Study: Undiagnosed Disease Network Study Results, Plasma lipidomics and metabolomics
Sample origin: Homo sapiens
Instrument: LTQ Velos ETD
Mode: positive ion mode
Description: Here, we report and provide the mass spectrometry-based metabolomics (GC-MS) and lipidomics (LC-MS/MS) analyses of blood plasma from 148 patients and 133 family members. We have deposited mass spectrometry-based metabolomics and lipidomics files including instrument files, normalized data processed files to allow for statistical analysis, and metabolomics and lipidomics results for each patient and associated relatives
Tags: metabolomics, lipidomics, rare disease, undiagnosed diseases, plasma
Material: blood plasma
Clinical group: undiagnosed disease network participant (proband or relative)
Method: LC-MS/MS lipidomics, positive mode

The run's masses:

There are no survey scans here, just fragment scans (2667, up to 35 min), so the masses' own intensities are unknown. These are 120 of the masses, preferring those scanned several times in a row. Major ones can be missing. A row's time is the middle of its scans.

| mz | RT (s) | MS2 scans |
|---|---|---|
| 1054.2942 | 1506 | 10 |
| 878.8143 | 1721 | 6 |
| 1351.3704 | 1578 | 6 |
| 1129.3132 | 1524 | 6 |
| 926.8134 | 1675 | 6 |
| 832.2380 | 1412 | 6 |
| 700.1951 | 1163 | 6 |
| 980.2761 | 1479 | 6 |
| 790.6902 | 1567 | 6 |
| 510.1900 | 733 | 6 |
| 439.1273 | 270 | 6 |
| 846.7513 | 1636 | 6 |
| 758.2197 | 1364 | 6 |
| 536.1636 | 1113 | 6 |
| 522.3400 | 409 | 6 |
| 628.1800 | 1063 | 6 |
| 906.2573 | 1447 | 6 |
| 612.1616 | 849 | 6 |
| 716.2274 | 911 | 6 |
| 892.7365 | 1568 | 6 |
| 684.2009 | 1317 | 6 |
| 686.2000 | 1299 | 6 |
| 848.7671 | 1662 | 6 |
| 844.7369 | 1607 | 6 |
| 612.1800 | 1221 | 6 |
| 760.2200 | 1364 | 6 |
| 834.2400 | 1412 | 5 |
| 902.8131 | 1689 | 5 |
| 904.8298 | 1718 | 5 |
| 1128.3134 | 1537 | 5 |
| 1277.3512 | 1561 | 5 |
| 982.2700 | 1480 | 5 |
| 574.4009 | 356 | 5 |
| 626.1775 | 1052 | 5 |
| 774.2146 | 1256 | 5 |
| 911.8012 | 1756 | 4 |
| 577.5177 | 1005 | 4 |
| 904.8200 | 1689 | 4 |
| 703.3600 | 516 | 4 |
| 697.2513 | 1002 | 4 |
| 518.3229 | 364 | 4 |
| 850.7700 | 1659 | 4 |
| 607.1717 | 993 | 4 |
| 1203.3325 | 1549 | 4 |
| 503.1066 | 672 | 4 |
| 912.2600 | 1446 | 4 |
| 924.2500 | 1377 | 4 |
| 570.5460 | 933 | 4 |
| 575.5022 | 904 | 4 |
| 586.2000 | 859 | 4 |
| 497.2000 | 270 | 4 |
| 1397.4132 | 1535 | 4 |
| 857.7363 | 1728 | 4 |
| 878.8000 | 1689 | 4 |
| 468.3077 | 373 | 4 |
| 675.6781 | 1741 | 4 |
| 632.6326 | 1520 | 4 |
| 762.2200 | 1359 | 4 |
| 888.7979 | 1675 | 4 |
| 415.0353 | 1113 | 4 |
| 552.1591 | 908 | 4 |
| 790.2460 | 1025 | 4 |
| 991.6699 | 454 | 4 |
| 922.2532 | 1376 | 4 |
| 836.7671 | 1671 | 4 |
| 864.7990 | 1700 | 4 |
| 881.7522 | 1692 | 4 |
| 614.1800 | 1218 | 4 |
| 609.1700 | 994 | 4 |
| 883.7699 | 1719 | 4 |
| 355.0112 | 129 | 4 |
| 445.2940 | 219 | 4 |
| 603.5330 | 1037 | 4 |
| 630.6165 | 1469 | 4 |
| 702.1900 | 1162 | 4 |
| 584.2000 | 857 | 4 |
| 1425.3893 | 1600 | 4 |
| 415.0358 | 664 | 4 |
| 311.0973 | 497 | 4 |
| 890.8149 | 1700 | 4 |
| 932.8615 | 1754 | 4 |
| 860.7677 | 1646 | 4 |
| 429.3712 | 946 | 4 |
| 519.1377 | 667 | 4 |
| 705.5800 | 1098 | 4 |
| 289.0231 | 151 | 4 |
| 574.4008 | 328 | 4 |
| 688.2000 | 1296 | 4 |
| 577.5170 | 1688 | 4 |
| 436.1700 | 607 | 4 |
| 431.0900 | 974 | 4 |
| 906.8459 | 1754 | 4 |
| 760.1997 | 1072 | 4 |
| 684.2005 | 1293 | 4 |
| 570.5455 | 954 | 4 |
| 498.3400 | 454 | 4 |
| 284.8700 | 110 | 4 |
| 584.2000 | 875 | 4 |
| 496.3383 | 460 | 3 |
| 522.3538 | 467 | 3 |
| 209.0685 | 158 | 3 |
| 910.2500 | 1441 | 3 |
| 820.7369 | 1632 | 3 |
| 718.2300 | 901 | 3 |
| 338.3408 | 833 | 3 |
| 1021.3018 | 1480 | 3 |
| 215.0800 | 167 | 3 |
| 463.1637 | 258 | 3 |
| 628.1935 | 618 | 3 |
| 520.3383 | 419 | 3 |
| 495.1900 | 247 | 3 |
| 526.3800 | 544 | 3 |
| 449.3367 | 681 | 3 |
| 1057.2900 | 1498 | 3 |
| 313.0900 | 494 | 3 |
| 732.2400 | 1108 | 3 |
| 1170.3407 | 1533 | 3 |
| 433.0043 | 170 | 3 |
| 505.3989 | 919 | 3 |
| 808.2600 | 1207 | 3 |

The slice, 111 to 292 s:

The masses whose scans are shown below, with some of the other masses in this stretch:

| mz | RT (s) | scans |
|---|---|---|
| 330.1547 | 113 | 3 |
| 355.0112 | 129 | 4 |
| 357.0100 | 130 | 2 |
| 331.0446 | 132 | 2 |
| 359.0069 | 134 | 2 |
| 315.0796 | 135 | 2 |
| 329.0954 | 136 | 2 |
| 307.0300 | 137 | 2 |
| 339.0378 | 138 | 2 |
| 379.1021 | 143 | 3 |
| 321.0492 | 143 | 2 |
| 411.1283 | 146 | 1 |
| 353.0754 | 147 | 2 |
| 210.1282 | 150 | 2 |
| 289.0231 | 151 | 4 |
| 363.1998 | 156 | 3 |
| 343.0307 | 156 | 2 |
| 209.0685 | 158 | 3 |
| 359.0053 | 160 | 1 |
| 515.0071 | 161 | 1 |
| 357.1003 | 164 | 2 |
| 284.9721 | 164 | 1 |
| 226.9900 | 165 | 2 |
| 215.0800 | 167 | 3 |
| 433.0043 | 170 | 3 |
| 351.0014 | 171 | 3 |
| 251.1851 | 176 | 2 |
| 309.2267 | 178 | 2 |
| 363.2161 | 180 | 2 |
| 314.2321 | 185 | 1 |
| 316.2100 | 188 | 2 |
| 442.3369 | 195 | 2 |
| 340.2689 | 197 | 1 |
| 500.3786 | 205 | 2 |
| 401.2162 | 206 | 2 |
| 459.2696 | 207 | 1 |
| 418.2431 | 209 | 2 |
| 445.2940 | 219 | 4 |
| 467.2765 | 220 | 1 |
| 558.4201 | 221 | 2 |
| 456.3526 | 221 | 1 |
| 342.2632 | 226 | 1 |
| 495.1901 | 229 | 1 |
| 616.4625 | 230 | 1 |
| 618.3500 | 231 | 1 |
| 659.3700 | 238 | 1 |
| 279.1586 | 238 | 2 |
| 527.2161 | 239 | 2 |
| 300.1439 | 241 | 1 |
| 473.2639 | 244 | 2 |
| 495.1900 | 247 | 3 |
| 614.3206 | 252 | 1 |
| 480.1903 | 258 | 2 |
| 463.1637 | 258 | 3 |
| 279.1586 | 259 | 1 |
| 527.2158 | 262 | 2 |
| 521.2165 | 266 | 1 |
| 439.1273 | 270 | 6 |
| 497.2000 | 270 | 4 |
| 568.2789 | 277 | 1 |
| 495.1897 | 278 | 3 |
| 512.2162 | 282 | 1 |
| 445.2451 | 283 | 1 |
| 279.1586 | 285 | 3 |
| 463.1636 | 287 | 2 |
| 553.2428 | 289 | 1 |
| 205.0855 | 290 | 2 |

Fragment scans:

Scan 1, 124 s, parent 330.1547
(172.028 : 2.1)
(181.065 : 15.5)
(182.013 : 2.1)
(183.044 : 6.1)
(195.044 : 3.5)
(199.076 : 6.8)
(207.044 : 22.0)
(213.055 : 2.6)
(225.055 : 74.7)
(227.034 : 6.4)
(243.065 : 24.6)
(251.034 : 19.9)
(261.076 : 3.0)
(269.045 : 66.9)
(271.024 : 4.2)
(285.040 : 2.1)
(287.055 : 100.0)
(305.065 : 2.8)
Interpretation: Likely metal adduct ion. Confidence 0.67.

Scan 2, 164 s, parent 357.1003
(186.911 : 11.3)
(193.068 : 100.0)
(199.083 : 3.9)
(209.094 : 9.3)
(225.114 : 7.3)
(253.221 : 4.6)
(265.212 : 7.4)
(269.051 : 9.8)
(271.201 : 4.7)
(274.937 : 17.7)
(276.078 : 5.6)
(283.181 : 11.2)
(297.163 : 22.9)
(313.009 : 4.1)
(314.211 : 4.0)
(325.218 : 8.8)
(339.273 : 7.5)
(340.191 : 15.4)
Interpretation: Candidate ion formulas, none certain: C17H17N4O3S+ 0.18. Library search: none.

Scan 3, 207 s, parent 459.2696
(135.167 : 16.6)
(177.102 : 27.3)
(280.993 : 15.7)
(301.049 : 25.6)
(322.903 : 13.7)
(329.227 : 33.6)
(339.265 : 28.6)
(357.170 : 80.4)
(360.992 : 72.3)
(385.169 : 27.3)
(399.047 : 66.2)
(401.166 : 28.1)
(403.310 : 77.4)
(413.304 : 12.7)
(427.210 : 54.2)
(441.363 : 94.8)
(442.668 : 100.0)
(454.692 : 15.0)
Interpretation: Tentative composition C22H39N2O8+. Another ion of the same compound would help confirm this. Much of the strong signal is not assigned to this ion.

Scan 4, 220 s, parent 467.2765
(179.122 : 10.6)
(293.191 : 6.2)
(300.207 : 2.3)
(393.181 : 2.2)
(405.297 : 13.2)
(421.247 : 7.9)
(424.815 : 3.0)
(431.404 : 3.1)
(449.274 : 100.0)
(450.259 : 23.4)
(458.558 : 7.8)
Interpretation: The ion is C27H40NaO5+. Another ion of the same compound would help confirm this. Much of the strong signal is not assigned to this ion.

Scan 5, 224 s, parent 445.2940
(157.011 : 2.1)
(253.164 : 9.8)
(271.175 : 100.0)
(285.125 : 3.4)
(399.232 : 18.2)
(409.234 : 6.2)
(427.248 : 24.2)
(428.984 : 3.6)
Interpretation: The ion is C27H41O5+. This scan alone may not settle the call. Much of the strong signal is not assigned to this ion.

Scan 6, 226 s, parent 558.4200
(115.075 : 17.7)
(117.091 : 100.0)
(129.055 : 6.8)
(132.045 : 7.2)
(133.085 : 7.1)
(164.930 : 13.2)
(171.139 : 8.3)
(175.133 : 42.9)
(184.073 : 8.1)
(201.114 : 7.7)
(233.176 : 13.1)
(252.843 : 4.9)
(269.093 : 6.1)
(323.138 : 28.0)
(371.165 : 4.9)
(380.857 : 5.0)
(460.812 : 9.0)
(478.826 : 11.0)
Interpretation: [M+NH4]+ of C27H56O10; best candidate, uncertain: PPG (9), CC(O)COC(C)COC(C)COC(C)COC(C)COC(C)COC(C)COC(C)COC(C)CO. Confidence 0.61. Likely class: Organooxygen compounds. This scan alone may not settle the call.
Peak formulas, by exact mass:
  m/z 233.176 C15H23NO+•
  m/z 175.133 C9H19O3+
  m/z 171.139 C10H19O2+
  m/z 133.085 C6H13O3+
  m/z 129.055 C6H9O3+
  m/z 117.091 C6H13O2+
  m/z 115.075 C6H11O2+
Chance of each structure for C27H56O10 [M+NH4]+:
  PPG (9), CC(O)COC(C)COC(C)COC(C)COC(C)COC(C)COC(C)COC(C)COC(C)CO, p=61%
  other, p=39%

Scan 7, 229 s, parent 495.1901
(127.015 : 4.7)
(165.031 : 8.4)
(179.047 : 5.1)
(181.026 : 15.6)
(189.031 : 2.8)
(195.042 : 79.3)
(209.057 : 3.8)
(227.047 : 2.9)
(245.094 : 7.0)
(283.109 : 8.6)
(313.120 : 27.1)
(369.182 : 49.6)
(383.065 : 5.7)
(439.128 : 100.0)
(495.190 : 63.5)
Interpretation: Neutral losses: C4H8 to 439.128. Candidate ion formulas, none certain: C21H37O9P2+ 0.75. If right, neutral C21H36O9P2, [M+H]+. If C21H37O9P2+: fragments: 439.128 C17H29O9P2+, 383.065 C13H21O9P2+, 369.182 C19H30O5P+, 313.120 C15H22O5P+, 283.109 C14H20O4P+, 245.094 C11H18O4P+, 195.042 C6H12O5P+, 181.026 C5H10O5P+, 179.047 C6H12O4P+, 165.031 C5H10O4P+, 127.015 C2H8O4P+. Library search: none.

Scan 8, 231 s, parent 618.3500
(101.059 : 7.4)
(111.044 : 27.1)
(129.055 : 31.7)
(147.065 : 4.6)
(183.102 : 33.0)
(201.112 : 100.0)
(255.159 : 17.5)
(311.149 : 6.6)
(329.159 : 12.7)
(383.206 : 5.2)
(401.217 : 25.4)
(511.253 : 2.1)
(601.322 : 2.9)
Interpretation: Likely (AA-BD)3 cyclic, O=C1CCCCC(=O)OCCCCOC(=O)CCCCC(=O)OCCCCOC(=O)CCCCC(=O)OCCCCO1 (C30H48O12, [M+NH4]+). Confidence 0.82. Likely class: Carboxylic acids and derivatives.
Peak formulas, by exact mass:
  m/z 401.217 C20H33O8+
  m/z 383.206 C20H31O7+
  m/z 329.159 C16H25O7+
  m/z 311.149 C16H23O6+
  m/z 255.159 C14H23O4+
  m/z 201.112 C10H17O4+
  m/z 183.102 C10H15O3+
  m/z 147.065 C6H11O4+
  m/z 129.055 C6H9O3+
  m/z 111.044 C6H7O2+
  m/z 101.059 C5H9O2+
Chance of each structure for C30H48O12 [M+NH4]+:
  (AA-BD)3 cyclic, O=C1CCCCC(=O)OCCCCOC(=O)CCCCC(=O)OCCCCOC(=O)CCCCC(=O)OCCCCO1, p=82%
  other, p=18%

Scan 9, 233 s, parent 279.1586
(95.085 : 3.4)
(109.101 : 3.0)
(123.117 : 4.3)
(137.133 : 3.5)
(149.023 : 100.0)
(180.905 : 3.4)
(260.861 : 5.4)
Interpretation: [M+H]+ of C16H22O4; a weak lead is Dibutyl phthalate, CCCCOC(=O)c1ccccc1C(=O)OCCCC or something close to it. Confidence 0.51. Likely class: Benzene and substituted derivatives.
Peak formulas, by exact mass:
  m/z 149.023 C8H5O3+
  m/z 123.117 C9H15+

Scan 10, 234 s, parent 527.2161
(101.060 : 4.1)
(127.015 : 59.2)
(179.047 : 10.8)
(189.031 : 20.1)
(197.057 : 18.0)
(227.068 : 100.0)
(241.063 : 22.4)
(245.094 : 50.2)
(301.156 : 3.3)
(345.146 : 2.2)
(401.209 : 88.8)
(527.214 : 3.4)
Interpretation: Likely formula C22H40O10P2 ([M+H]+, ion C22H41O10P2+). Confidence 0.81.
Peak formulas, by exact mass:
  m/z 527.214 C22H41O10P2+ (precursor)
  m/z 401.209 C20H34O6P+
  m/z 245.094 C11H18O4P+
  m/z 241.063 C11H14O4P+
  m/z 227.068 C7H16O6P+
  m/z 197.057 C6H14O5P+
  m/z 189.031 C7H10O4P+
  m/z 179.047 C6H12O4P+
  m/z 127.015 C2H8O4P+
  m/z 101.060 C5H9O2+
Chance of each structure for C22H40O10P2 [M+H]+:
  COP(=O)(OC)OCC(CO)(CO)COP(=O)(OC)Oc1ccc(C(C)(C)C)cc1C(C)(C)C (in silico), p=14%
  other, p=86%

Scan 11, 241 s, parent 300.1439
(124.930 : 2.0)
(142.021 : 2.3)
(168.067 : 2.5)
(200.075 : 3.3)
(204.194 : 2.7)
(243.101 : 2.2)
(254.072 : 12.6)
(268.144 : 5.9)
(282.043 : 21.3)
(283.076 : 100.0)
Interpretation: Tentative composition C14H22NO6+. This scan alone may not settle the call. Much of the strong signal is not assigned to this ion.

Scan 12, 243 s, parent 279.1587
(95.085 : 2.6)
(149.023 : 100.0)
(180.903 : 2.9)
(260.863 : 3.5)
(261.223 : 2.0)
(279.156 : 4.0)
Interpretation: [M+H]+ of C16H22O4; a weak lead is Dibutyl phthalate, CCCCOC(=O)c1ccccc1C(=O)OCCCC or something close to it. Confidence 0.52. Likely class: Benzene and substituted derivatives.
Peak formulas, by exact mass:
  m/z 279.156 C16H23O4+ (precursor)
  m/z 149.023 C8H5O3+

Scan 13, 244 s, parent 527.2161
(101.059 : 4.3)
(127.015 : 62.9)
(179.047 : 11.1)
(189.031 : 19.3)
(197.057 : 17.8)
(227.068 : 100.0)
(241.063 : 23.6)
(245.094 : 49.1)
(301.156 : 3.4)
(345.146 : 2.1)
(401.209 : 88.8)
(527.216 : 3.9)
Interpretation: Likely formula C22H40O10P2 ([M+H]+, ion C22H41O10P2+). Confidence 0.81.
Peak formulas, by exact mass:
  m/z 527.216 C22H41O10P2+ (precursor)
  m/z 401.209 C20H34O6P+
  m/z 245.094 C11H18O4P+
  m/z 241.063 C11H14O4P+
  m/z 227.068 C7H16O6P+
  m/z 197.057 C6H14O5P+
  m/z 189.031 C7H10O4P+
  m/z 179.047 C6H12O4P+
  m/z 127.015 C2H8O4P+
  m/z 101.059 C5H9O2+
Chance of each structure for C22H40O10P2 [M+H]+:
  COP(=O)(OC)OCC(CO)(CO)COP(=O)(OC)Oc1ccc(C(C)(C)C)cc1C(C)(C)C (in silico), p=14%
  other, p=86%

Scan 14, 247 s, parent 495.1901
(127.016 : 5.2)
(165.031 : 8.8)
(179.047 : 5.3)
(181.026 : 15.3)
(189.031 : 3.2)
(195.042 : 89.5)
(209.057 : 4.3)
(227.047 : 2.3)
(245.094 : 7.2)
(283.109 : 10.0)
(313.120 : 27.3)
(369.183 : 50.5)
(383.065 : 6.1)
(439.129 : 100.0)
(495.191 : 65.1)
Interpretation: Neutral losses: C4H8 to 439.129. Candidate ion formulas, none certain: C21H37O9P2+ 0.65. If right, neutral C21H36O9P2, [M+H]+. If C21H37O9P2+: assigned product ions: 439.129 C17H29O9P2+, 383.065 C13H21O9P2+, 369.183 C19H30O5P+, 313.120 C15H22O5P+, 283.109 C14H20O4P+, 245.094 C11H18O4P+, 209.057 C7H14O5P+, 195.042 C6H12O5P+, 181.026 C5H10O5P+, 179.047 C6H12O4P+, 165.031 C5H10O4P+, 127.016 C2H8O4P+. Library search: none.

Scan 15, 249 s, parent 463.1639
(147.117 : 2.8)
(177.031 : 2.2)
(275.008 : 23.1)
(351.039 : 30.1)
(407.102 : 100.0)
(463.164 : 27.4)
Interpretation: Neutral losses: C4H8 to 407.102. Candidate ion formulas, none certain: C21H27N4O6S+ 0.18. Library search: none.

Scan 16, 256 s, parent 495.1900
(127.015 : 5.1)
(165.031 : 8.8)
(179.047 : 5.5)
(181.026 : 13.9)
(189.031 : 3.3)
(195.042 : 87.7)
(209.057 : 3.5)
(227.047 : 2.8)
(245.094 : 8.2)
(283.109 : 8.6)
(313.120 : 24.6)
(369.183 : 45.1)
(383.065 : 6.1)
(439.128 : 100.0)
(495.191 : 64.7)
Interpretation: Neutral losses: C4H8 to 439.128. Candidate ion formulas, none certain: C21H37O9P2+ 0.80. If right, neutral C21H36O9P2, [M+H]+. If C21H37O9P2+: assigned product ions: 439.128 C17H29O9P2+, 383.065 C13H21O9P2+, 369.183 C19H30O5P+, 313.120 C15H22O5P+, 283.109 C14H20O4P+, 245.094 C11H18O4P+, 195.042 C6H12O5P+, 181.026 C5H10O5P+, 179.047 C6H12O4P+, 165.031 C5H10O4P+, 127.015 C2H8O4P+. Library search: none.

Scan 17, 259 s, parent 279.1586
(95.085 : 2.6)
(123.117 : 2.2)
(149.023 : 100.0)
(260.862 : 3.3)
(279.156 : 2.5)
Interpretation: [M+H]+ of C16H22O4; a weak lead is Dibutyl phthalate, CCCCOC(=O)c1ccccc1C(=O)OCCCC or something close to it. Confidence 0.52. Likely class: Benzene and substituted derivatives.
Peak formulas, by exact mass:
  m/z 279.156 C16H23O4+ (precursor)
  m/z 149.023 C8H5O3+

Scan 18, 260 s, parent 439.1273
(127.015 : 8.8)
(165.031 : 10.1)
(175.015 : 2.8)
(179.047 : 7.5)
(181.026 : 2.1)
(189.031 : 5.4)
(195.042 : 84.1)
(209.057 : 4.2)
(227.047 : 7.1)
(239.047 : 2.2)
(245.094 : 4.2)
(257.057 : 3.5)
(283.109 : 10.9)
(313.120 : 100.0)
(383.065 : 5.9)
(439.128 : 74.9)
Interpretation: Candidate ion formulas, none certain: C23H25ClNaO5+ 0.14. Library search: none.

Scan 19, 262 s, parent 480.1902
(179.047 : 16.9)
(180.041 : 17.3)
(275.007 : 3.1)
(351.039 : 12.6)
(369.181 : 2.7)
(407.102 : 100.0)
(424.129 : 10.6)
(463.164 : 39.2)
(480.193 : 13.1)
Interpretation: Neutral losses: NH3 to 463.164, C4H8 to 424.129. No formula scored well. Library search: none.

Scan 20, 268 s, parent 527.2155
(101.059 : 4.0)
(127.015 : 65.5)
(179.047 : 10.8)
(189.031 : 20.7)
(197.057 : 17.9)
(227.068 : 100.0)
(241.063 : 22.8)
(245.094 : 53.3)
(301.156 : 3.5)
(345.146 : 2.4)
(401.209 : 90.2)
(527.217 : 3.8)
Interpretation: Likely formula C22H40O10P2 ([M+H]+, ion C22H41O10P2+). Confidence 0.81.
Peak formulas, by exact mass:
  m/z 527.217 C22H41O10P2+ (precursor)
  m/z 401.209 C20H34O6P+
  m/z 245.094 C11H18O4P+
  m/z 241.063 C11H14O4P+
  m/z 227.068 C7H16O6P+
  m/z 197.057 C6H14O5P+
  m/z 189.031 C7H10O4P+
  m/z 179.047 C6H12O4P+
  m/z 127.015 C2H8O4P+
  m/z 101.059 C5H9O2+
Chance of each structure for C22H40O10P2 [M+H]+:
  COP(=O)(OC)OCC(CO)(CO)COP(=O)(OC)Oc1ccc(C(C)(C)C)cc1C(C)(C)C (in silico), p=14%
  other, p=86%

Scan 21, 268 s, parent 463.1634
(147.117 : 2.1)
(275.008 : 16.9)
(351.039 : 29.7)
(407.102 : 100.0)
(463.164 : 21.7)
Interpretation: Neutral losses: C4H8 to 407.102. Candidate ion formulas, none certain: C20H33O8P2+ 0.45. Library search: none.

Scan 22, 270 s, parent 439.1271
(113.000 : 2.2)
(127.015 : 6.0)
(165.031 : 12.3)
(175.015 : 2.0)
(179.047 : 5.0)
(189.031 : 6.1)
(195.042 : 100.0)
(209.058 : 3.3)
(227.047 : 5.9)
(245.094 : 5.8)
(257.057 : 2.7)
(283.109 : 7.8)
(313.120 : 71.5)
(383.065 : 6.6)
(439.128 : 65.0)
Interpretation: Candidate ion formulas, none certain: C23H25ClNaO5+ 0.14. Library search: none.

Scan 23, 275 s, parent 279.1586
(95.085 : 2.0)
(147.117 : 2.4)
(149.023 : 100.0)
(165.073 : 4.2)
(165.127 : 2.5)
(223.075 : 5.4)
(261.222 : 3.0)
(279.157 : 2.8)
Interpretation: [M+H]+ of C16H22O4; a weak lead is Dibutyl phthalate, CCCCOC(=O)c1ccccc1C(=O)OCCCC or something close to it. Confidence 0.51. Likely class: Benzene and substituted derivatives.
Peak formulas, by exact mass:
  m/z 279.157 C16H23O4+ (precursor)
  m/z 149.023 C8H5O3+

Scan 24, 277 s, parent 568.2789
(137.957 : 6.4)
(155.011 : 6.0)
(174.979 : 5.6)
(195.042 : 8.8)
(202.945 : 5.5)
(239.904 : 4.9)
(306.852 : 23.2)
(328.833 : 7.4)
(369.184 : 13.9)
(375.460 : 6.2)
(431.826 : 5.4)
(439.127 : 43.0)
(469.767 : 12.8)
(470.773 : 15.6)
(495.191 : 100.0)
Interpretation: Candidate ion formulas, none certain: C25H48NO9P2+ 0.12. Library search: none.

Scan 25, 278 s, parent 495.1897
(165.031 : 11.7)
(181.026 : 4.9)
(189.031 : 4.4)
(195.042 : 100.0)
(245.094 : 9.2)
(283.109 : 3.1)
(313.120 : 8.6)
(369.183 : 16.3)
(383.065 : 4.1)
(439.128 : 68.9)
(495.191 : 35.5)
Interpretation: Neutral losses: C4H8 to 439.128. Candidate ion formulas, none certain: C21H37O9P2+ 0.82. If right, neutral C21H36O9P2, [M+H]+. If C21H37O9P2+: assigned product ions: 439.128 C17H29O9P2+, 383.065 C13H21O9P2+, 369.183 C19H30O5P+, 313.120 C15H22O5P+, 245.094 C11H18O4P+, 195.042 C6H12O5P+, 189.031 C7H10O4P+, 181.026 C5H10O5P+, 165.031 C5H10O4P+. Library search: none.

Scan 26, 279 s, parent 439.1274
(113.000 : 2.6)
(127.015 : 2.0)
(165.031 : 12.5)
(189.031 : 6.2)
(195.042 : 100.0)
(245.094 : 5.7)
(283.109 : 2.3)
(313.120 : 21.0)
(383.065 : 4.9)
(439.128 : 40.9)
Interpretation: Candidate ion formulas, none certain: C23H25ClNaO5+ 0.13. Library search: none.

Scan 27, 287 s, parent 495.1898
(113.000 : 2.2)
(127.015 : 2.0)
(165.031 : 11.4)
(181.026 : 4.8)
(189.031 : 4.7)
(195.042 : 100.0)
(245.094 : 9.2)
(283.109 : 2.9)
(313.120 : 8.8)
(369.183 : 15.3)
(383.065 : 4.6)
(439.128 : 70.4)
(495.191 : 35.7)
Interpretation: Neutral losses: C4H8 to 439.128. Candidate ion formulas, none certain: C21H37O9P2+ 0.82. If right, neutral C21H36O9P2, [M+H]+. If C21H37O9P2+: assigned product ions: 439.128 C17H29O9P2+, 383.065 C13H21O9P2+, 369.183 C19H30O5P+, 313.120 C15H22O5P+, 245.094 C11H18O4P+, 195.042 C6H12O5P+, 189.031 C7H10O4P+, 181.026 C5H10O5P+, 165.031 C5H10O4P+. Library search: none.

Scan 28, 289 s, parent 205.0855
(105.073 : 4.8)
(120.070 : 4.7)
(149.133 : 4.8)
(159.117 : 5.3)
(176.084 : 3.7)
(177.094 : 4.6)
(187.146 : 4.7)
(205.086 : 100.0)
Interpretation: Tentative composition C12H13O3+. This scan alone may not settle the call.

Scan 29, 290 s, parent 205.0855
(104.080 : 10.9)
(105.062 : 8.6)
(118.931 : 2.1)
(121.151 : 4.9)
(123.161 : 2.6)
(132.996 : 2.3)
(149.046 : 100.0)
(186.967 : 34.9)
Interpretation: Likely siloxane background ion. This scan alone may not settle the call. Confidence 0.93.

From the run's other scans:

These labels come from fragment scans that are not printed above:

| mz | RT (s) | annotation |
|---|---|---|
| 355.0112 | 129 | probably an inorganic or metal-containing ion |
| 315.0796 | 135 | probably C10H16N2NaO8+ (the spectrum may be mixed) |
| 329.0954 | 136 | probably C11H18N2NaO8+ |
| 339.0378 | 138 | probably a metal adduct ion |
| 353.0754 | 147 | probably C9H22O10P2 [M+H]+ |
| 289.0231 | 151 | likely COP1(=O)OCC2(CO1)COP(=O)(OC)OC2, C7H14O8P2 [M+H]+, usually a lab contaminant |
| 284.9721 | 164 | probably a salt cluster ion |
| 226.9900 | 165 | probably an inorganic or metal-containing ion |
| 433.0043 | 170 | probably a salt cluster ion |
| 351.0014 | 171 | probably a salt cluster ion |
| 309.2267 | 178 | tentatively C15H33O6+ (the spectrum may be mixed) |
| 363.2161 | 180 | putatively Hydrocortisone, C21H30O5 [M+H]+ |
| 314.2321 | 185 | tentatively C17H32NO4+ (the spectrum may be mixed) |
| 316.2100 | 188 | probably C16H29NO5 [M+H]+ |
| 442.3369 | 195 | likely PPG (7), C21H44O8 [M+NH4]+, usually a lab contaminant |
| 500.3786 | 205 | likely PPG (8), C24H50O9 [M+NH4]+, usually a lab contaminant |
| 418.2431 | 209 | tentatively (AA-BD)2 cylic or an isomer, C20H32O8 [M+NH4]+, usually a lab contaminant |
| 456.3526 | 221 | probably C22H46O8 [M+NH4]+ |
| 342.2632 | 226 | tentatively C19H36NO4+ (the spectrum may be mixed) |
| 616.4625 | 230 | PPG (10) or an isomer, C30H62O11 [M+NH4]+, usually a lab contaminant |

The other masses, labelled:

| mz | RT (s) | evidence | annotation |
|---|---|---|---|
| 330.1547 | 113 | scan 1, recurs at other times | probably a metal adduct ion (perhaps background, or a peak's tail) |
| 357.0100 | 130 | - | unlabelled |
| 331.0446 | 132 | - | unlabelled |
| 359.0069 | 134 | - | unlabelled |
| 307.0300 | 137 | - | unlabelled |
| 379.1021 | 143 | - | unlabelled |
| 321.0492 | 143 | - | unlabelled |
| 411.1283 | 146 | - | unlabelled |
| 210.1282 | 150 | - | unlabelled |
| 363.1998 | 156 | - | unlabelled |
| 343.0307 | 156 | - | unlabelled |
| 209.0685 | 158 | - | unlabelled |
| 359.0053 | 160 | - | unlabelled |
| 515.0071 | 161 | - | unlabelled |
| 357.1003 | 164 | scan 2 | unlabelled |
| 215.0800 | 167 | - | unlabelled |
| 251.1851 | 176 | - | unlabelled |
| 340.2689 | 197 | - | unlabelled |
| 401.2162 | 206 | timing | probably [M+H]+ of the molecule that gives 418.2431 (tentatively (AA-BD)2 cylic or an isomer), usually a lab contaminant |
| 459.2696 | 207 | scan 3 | tentatively C22H39N2O8+ (the spectrum may be mixed) |
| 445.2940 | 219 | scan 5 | probably C27H41O5+ (the spectrum may be mixed) |
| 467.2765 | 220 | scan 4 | probably C27H40NaO5+ (the spectrum may be mixed) |
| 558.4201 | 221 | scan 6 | tentatively PPG (9), C27H56O10 [M+NH4]+, usually a lab contaminant |
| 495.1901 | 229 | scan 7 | unlabelled |
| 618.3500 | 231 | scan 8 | likely (AA-BD)3 cyclic, C30H48O12 [M+NH4]+, usually a lab contaminant |
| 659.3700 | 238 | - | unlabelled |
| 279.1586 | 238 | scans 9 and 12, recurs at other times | tentatively Dibutyl phthalate or an isomer, C16H22O4 [M+H]+, usually a lab contaminant (perhaps background, or a peak's tail) |
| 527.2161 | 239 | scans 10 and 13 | probably C22H40O10P2 [M+H]+ |
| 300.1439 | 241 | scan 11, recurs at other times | tentatively C14H22NO6+ (the spectrum may be mixed) (perhaps background, or a peak's tail) |
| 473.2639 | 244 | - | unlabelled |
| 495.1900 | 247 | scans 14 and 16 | unlabelled |
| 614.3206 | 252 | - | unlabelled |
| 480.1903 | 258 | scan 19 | unlabelled |
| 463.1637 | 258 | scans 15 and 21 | unlabelled |
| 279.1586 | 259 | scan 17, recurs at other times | tentatively Dibutyl phthalate or an isomer, C16H22O4 [M+H]+, usually a lab contaminant (perhaps background, or a peak's tail) |
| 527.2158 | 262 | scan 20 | probably C22H40O10P2 [M+H]+ |
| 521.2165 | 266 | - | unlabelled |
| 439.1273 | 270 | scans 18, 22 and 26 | unlabelled |
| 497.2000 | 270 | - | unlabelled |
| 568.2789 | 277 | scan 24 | unlabelled |
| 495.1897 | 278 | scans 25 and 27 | unlabelled |
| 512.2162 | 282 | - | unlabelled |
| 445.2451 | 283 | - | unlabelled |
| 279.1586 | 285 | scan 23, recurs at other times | tentatively Dibutyl phthalate or an isomer, C16H22O4 [M+H]+, usually a lab contaminant (perhaps background, or a peak's tail) |
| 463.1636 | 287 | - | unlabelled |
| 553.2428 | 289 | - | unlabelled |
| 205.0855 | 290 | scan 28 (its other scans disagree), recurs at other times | tentatively C12H13O3+ (perhaps background, or a peak's tail) |

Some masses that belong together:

- At 209 s, 2 masses probably come from one molecule, tentatively (AA-BD)2 cylic or an isomer (C20H32O8), usually a lab contaminant: 418.2431 [M+NH4]+ and 401.2162 [M+H]+.